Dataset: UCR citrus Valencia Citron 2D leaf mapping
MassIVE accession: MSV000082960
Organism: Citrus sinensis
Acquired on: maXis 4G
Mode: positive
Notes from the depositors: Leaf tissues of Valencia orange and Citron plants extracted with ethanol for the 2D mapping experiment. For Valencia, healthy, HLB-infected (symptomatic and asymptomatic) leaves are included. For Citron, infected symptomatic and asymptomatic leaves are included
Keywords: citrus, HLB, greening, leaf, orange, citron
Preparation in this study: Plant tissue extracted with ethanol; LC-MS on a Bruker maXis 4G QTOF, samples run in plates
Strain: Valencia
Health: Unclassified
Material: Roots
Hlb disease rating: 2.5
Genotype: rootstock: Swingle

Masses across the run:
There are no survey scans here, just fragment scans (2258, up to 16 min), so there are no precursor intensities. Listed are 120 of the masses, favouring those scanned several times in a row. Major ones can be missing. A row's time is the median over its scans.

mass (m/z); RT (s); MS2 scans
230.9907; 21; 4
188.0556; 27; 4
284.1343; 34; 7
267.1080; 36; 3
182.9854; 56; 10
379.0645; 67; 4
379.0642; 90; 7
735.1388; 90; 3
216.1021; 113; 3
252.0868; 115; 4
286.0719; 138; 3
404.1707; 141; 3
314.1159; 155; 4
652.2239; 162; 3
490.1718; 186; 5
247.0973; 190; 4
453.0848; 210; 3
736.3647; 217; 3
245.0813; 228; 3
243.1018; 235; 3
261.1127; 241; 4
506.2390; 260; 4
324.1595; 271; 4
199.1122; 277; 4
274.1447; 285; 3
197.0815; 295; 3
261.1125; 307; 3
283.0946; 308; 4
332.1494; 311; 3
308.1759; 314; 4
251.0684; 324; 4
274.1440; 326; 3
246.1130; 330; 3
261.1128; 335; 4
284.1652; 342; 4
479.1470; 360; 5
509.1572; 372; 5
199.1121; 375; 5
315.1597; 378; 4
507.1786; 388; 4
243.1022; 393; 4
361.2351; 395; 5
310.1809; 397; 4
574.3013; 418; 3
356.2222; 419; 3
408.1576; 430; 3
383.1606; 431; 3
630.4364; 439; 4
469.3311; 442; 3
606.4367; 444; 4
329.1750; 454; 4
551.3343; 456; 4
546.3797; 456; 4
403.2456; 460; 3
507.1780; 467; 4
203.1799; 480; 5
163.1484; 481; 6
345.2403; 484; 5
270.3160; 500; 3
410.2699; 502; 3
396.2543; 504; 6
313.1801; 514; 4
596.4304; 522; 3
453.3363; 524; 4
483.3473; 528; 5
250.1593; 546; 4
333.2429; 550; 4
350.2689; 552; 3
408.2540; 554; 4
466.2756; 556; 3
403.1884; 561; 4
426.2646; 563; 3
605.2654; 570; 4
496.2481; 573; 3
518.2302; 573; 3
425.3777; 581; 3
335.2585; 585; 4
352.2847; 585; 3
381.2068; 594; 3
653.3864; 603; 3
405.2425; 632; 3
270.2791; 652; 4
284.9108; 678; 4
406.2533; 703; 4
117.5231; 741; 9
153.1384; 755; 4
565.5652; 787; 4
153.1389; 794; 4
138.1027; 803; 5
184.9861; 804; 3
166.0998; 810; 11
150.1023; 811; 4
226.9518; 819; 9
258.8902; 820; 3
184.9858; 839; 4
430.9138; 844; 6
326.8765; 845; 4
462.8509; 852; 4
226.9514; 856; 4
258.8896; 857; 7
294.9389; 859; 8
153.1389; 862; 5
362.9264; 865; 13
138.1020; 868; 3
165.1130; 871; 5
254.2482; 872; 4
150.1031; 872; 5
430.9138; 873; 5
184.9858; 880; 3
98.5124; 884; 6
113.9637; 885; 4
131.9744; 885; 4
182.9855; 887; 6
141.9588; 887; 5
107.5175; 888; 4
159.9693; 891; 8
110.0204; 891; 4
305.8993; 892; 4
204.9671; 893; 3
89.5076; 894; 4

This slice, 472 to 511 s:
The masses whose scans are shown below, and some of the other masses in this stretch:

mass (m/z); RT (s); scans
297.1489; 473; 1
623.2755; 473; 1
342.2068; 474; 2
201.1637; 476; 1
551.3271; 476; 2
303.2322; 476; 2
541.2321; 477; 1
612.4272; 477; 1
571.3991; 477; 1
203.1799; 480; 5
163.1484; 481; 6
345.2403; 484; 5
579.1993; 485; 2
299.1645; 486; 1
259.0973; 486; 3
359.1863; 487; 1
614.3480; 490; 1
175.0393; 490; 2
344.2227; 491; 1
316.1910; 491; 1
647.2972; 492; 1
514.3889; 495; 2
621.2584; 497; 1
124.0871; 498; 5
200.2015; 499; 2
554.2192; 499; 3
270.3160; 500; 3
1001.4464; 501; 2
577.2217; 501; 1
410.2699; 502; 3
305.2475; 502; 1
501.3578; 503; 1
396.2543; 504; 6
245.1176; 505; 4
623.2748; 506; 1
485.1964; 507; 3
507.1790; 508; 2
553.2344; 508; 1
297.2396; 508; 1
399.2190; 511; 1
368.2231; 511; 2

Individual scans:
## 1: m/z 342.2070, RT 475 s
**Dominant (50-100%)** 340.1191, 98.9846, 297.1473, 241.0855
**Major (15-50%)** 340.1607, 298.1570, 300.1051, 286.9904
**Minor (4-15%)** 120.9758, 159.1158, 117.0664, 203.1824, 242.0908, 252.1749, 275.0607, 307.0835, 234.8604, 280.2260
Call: Ion formula probably C21H28NO3+. Some main peaks are unassigned, so the spectrum may be mixed.

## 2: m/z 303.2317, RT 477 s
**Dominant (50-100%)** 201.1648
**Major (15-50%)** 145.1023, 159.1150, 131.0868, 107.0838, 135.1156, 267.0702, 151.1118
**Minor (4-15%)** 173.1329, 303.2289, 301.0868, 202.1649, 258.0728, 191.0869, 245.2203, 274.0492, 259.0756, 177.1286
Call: Ion formula probably C20H31O2+.
Peaks:
- 303.2289 precursor
- 201.1648 C15H21+
- 177.1286 C12H17O+
- 173.1329 C13H17+
- 151.1118 C10H15O+
- 145.1023 C11H13+

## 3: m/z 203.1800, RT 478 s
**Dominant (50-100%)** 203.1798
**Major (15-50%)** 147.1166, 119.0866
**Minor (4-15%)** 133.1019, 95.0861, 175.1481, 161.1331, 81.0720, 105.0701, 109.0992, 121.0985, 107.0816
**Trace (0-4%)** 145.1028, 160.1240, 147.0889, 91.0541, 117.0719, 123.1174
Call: C15H23+; most likely C15H24O as [M+H-H2O]+. No structure assigned. A better scan would help confirm this.
Peaks:
- 203.1798 precursor
- 175.1481 C13H19+ loss of C2H4
- 161.1331 C12H17+ loss of C3H6
- 160.1240 C12H16+•
- 147.1166 C11H15+ loss of C4H8
- 133.1019 C10H13+ loss of C5H10
- 123.1174 C9H15+ loss of C6H8
- 119.0866 C9H11+ loss of C6H12
- 105.0701 C8H9+ loss of C7H14
- 95.0861 C7H11+
- 91.0541 C7H7+
Possible structures for C15H24O [M+H-H2O]+ (probability):
- 0.15 CC1=C2C=C(C(C)C)CCC2(C)C(O)CC1
- 0.10 CC(C)C1=CC2=C(CCC2(C)O)C(C)CC1
- 0.75 not listed

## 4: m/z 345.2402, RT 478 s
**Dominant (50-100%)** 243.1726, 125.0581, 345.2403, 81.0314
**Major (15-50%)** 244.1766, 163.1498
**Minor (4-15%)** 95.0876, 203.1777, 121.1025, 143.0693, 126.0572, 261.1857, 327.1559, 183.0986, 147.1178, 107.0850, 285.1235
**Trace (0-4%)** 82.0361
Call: C20H34NaO3+; most likely C20H34O3 as [M+Na]+. No structure assigned.
Peaks:
- 345.2403 precursor
- 261.1857 C17H25O2+
- 243.1726 C15H24NaO+
- 183.0986 C8H16NaO3+
- 147.1178 C11H15+
- 125.0581 C5H10NaO2+
- 107.0850 C8H11+
- 81.0314 C3H6NaO+
Possible structures for C20H34O3 [M+Na]+ (probability):
- 0.11 CC(C)CC(=O)OC1CC2(C)OC(C)(C)C1CC1C(C)CCC12
- 0.05 CC1=CCC2(C)CCC(O)(C(C)C)C2C(OC(=O)CC(C)C)C1
- 0.04 CCC(C)C(=O)OC(C)(C)C12CC3CC(C1)C(C(C)(C)O)(C3)C2
- 0.80 not listed

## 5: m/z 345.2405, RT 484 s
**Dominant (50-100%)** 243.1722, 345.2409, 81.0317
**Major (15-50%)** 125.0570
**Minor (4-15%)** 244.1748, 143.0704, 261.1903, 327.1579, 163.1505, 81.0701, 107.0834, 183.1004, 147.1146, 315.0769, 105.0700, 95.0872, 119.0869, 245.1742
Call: C20H34NaO3+; most likely C20H34O3 as [M+Na]+. No structure assigned.
Peaks:
- 345.2409 precursor
- 243.1722 C15H24NaO+
- 183.1004 C8H16NaO3+
- 143.0704 C7H11O3+
- 125.0570 C5H10NaO2+
- 105.0700 C8H9+
- 81.0701 C6H9+
- 81.0317 C3H6NaO+
Possible structures for C20H34O3 [M+Na]+ (probability):
- 0.11 CC(C)CC(=O)OC1CC2(C)OC(C)(C)C1CC1C(C)CCC12
- 0.05 CC1=CCC2(C)CCC(O)(C(C)C)C2C(OC(=O)CC(C)C)C1
- 0.04 CCC(C)C(=O)OC(C)(C)C12CC3CC(C1)C(C(C)(C)O)(C3)C2
- 0.80 not listed

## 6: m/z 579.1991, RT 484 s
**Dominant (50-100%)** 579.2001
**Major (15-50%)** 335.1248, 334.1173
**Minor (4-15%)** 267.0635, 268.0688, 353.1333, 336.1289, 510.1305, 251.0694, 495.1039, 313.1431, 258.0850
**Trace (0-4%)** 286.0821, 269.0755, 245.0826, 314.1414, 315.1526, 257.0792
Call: C33H32NaO8+; most likely C33H32O8 as [M+Na]+. No structure assigned.
Peaks:
- 579.2001 precursor
- 510.1305 C28H23NaO8+•
- 495.1039 C27H20NaO8+ loss of C6H12
- 335.1248 C19H20NaO4+
- 334.1173 C19H19NaO4+•
- 313.1431 C19H21O4+
- 286.0821 C14H15NaO5+•
- 267.0635 C14H12NaO4+
- 257.0792 C13H14NaO4+
- 251.0694 C14H12NaO3+
Possible structures for C33H32O8 [M+Na]+ (probability):
- 0.09 C=CC(C)(C)c1c2c(c(OC3c4c(ccc5ccc(=O)oc45)OC(C)(C)C3O)c3ccc(=O)oc13)C=CC(C)(C)O2
- 0.03 C=CC(C)(C)c1c2c(cc3ccc(=O)oc13)C(OC1c3c(ccc4ccc(=O)oc34)OC(C)(C)C1O)=CC(C)(C)O2
- 0.88 not listed

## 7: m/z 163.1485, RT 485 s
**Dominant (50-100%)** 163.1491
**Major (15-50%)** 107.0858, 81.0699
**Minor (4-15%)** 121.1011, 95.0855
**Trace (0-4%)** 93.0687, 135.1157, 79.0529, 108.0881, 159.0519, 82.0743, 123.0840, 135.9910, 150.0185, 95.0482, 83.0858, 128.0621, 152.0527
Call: Ion formula C12H19+; adduct and structure open. A better scan would help confirm this.
Peaks:
- 163.1491 precursor
- 121.1011 C9H13+ loss of C3H6
- 107.0858 C8H11+ loss of C4H8
- 95.0855 C7H11+ loss of C5H8
- 81.0699 C6H9+ loss of C6H10

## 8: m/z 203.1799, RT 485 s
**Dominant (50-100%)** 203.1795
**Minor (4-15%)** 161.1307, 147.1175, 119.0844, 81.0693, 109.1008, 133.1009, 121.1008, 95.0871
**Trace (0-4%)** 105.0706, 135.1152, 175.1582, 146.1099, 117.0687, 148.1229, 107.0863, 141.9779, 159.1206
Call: C15H23+; most likely C15H24O as [M+H-H2O]+. No structure assigned. A better scan would help confirm this.
Peaks:
- 203.1795 precursor
- 147.1175 C11H15+ loss of C4H8
- 146.1099 C11H14+•
- 133.1009 C10H13+ loss of C5H10
- 121.1008 C9H13+ loss of C6H10
- 109.1008 C8H13+ loss of C7H10
- 107.0863 C8H11+ loss of C7H12
- 105.0706 C8H9+ loss of C7H14
- 81.0693 C6H9+
Possible structures for C15H24O [M+H-H2O]+ (probability):
- 0.15 CC1=C2C=C(C(C)C)CCC2(C)C(O)CC1
- 0.10 CC(C)C1=CC2=C(CCC2(C)O)C(C)CC1
- 0.75 not listed

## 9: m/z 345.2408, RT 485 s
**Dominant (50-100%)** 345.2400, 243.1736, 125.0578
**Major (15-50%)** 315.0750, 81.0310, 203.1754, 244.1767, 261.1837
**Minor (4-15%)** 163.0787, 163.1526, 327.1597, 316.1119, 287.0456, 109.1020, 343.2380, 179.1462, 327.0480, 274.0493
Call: Ion formula probably C20H34NaO3+.

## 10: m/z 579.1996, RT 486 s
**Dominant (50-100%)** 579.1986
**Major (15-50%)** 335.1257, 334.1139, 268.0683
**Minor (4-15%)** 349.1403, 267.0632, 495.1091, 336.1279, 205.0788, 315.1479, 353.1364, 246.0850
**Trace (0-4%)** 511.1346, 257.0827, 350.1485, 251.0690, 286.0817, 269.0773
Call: Ion formula C33H32NaO8+; adduct and structure open. This ion alone may not settle the call.

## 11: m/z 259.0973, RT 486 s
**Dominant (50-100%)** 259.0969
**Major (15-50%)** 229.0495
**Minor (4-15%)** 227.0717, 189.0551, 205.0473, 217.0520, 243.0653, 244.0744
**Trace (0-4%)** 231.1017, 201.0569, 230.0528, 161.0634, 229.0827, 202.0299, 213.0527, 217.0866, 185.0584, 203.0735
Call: Ion formula C15H15O4+; adduct and structure open. A better scan would help confirm this.
Peaks:
- 259.0969 precursor
- 244.0744 C14H12O4+•
- 243.0653 C14H11O4+ loss of CH4
- 231.1017 C14H15O3+ loss of CO
- 229.0495 C13H9O4+ loss of C2H6
- 217.0866 C13H13O3+ loss of C2H2O
- 189.0551 C11H9O3+ loss of C4H6O

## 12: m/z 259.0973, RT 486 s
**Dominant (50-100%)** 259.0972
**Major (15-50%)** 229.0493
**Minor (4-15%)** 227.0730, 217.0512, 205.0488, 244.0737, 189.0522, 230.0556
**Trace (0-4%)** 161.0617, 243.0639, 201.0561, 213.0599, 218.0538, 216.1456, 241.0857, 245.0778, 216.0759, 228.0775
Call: Ion formula C15H15O4+; adduct and structure open. A better scan would help confirm this.

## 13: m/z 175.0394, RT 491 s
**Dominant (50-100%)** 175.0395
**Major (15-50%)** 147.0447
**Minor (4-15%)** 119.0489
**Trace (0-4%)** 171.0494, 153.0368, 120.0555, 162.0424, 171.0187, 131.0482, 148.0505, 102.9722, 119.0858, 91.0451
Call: Ion formula C10H7O3+; adduct and structure open. A better scan would help confirm this.
Peaks:
- 175.0395 precursor
- 147.0447 C9H7O2+ loss of CO
- 119.0489 C8H7O+ loss of C2O2

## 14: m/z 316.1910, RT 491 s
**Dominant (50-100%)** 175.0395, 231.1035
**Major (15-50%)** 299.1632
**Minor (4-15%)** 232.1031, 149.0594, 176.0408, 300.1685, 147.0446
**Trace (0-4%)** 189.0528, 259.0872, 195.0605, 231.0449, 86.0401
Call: Ion formula C19H26NO3+; adduct and structure open.

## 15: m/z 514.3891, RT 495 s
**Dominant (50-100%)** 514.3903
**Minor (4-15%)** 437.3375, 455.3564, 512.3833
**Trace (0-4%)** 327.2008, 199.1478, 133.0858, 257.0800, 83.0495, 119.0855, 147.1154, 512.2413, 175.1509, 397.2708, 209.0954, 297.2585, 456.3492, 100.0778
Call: Ion formula probably C32H52NO4+. A better scan would help confirm this.

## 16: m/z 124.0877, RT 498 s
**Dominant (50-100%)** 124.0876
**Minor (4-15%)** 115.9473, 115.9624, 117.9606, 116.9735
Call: Ion formula probably C6H10N3+. A better scan would help confirm this.

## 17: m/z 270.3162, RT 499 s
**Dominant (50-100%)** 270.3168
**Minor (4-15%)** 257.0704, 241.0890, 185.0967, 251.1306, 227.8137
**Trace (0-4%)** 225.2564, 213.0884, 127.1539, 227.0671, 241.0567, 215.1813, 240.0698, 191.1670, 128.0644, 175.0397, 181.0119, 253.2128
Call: Ion formula probably C18H40N+.

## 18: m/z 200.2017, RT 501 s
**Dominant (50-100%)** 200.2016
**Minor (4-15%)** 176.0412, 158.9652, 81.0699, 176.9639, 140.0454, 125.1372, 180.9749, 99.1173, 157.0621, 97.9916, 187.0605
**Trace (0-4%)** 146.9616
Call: Ion formula probably C12H26NO+. A better scan would help confirm this.

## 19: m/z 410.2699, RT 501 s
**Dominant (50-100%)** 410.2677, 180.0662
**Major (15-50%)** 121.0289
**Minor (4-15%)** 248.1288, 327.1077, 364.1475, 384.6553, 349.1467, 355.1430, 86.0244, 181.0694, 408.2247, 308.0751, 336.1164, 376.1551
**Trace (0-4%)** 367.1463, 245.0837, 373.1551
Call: Ion formula probably C26H36NO3+.
Peaks:
- 410.2677 precursor
- 248.1288 C14H18NO3+
- 180.0662 C9H10NO3+
- 121.0289 C7H5O2+
- 86.0244 C3H4NO2+

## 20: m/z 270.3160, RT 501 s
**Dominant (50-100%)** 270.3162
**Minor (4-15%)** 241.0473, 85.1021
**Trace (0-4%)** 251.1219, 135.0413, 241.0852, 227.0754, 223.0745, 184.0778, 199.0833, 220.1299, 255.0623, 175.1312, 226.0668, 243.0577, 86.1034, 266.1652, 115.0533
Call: Ion formula probably C18H40N+.

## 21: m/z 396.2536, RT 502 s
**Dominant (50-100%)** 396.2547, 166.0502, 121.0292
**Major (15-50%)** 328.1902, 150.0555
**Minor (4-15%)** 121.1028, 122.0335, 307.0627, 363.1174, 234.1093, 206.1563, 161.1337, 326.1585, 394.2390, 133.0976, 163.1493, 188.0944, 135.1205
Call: C25H34NO3+; most likely C25H33NO3 as [M+H]+. No structure assigned. A better scan would help confirm this.
Peaks:
- 396.2547 precursor
- 328.1902 C20H26NO3+ loss of C5H8
- 166.0502 C8H8NO3+
- 163.1493 C12H19+
- 161.1337 C12H17+
- 150.0555 C8H8NO2+
- 121.0292 C7H5O2+

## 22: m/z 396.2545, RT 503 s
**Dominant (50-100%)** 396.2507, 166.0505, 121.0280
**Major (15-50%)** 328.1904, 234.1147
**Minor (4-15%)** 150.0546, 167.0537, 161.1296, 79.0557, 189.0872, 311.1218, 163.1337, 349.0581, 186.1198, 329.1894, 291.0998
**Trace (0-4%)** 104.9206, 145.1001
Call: Tentative formulas, best first: C25H34NO3+, score 0.60. The first would be C25H33NO3 as [M+H]+. Assuming C25H34NO3+: assigned product ions: 329.1894 C24H25O+, 328.1904 C20H26NO3+, 166.0505 C8H8NO3+, 163.1337 C8H19O3+, 150.0546 C8H8NO2+, 121.0280 C7H5O2+.

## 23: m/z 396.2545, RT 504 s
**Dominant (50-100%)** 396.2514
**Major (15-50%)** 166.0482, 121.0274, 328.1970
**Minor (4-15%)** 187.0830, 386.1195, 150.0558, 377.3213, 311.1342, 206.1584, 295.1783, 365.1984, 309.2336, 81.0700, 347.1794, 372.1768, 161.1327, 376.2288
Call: Small ions: 161.1327 C12H17+, 81.0700 C6H9+.

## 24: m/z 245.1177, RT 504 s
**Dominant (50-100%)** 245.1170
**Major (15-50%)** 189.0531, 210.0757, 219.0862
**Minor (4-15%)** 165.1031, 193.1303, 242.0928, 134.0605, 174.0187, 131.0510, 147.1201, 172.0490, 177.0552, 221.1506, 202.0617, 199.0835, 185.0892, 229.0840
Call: Ion formula probably C15H17O3+.

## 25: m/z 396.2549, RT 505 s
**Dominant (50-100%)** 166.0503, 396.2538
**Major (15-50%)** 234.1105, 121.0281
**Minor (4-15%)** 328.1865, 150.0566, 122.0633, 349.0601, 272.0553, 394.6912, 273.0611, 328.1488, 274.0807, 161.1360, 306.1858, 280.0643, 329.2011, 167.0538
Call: Ion formula probably C25H34NO3+. A better scan would help confirm this.
Peaks:
- 396.2538 precursor
- 306.1858 C21H24NO+ loss of C4H10O2
- 166.0503 C8H8NO3+
- 121.0281 C7H5O2+

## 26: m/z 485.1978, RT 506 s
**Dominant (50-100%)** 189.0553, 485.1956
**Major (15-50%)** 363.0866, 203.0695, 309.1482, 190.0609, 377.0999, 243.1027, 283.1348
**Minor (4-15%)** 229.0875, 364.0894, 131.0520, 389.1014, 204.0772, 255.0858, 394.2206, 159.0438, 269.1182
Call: C30H29O6+; most likely C30H28O6 as [M+H]+. No structure assigned. Likely class: Coumarins and derivatives.
Peaks:
- 485.1956 precursor
- 389.1014 C23H17O6+ loss of C7H12
- 363.0866 C21H15O6+
- 309.1482 C20H21O3+
- 269.1182 C17H17O3+
- 255.0858 C12H15O6+
- 243.1027 C15H15O3+
- 189.0553 C11H9O3+
- 159.0438 C10H7O2+

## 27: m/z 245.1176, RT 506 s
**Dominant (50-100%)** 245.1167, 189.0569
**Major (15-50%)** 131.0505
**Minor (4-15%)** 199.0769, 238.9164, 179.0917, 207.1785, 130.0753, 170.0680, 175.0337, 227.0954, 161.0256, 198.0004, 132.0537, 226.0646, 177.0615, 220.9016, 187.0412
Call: C15H17O3+; most likely C15H16O3 as [M+H]+. No structure assigned.

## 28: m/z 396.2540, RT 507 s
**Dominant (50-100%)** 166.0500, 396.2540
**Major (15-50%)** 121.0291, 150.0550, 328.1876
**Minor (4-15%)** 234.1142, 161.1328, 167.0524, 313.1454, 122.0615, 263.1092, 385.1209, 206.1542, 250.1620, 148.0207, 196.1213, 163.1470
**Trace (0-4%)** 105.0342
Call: C25H34NO3+; most likely C25H33NO3 as [M+H]+. No structure assigned. A better scan would help confirm this.
Peaks:
- 396.2540 precursor
- 206.1542 C13H20NO+
- 166.0500 C8H8NO3+
- 161.1328 C12H17+
- 150.0550 C8H8NO2+
- 121.0291 C7H5O2+

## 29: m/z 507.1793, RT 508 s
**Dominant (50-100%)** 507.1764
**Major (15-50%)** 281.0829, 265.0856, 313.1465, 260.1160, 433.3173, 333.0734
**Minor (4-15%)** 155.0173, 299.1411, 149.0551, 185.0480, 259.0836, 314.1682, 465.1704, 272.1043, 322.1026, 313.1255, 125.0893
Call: Elutes with scan 26, and the two masses fit one molecule, C30H28O6, as [M+H]+ there and [M+Na]+ here. So this ion is probably C30H28NaO6+.

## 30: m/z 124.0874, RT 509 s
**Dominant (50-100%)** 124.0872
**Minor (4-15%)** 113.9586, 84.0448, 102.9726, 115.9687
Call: Ion formula probably C6H10N3+.

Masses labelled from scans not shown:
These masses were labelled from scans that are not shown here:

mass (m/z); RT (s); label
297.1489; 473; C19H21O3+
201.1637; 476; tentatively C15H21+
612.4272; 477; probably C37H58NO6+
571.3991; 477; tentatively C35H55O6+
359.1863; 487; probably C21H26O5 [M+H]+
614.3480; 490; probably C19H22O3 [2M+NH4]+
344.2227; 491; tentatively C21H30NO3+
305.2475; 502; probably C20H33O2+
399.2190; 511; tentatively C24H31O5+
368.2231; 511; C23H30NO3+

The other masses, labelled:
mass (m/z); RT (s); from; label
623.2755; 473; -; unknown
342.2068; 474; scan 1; tentatively C21H28NO3+ (the spectrum may be mixed)
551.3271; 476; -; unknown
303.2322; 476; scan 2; tentatively C20H31O2+
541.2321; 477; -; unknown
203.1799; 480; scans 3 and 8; probably C15H24O [M+H-H2O]+
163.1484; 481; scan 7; probably C12H19+
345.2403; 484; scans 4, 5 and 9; probably C20H34O3 [M+Na]+
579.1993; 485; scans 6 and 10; probably C33H32O8 [M+Na]+
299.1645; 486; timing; probably [M+H]+ of the molecule that gives 614.3480 (C19H22O3)
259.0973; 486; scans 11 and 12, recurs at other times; probably C15H15O4+ (perhaps background, or a peak's tail)
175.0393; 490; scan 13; probably C10H7O3+
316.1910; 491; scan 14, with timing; probably [M+NH4]+ of the molecule that gives 614.3480 (C19H22O3)
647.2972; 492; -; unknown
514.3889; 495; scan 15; tentatively C32H52NO4+
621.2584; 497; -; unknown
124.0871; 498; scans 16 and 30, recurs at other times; tentatively C6H10N3+ (perhaps background, or a peak's tail)
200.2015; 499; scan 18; tentatively C12H26NO+
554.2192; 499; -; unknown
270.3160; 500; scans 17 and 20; tentatively C18H40N+
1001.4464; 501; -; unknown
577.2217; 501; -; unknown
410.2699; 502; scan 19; tentatively C26H36NO3+
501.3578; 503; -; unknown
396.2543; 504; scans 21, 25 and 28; probably C25H33NO3 [M+H]+
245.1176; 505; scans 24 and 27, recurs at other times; probably C15H16O3 [M+H]+ (perhaps background, or a peak's tail)
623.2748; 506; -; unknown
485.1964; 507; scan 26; probably C30H28O6 [M+H]+
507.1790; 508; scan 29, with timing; probably [M+Na]+ of the molecule that gives 485.1964 (C30H28O6)
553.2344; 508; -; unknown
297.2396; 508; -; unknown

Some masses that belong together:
- At 490 s, 3 masses probably come from one molecule, C19H22O3: 614.3480 [2M+NH4]+, 299.1645 [M+H]+ and 316.1910 [M+NH4]+.
- At 507 s, 2 masses probably come from one molecule, C30H28O6: 485.1964 [M+H]+ and 507.1790 [M+Na]+.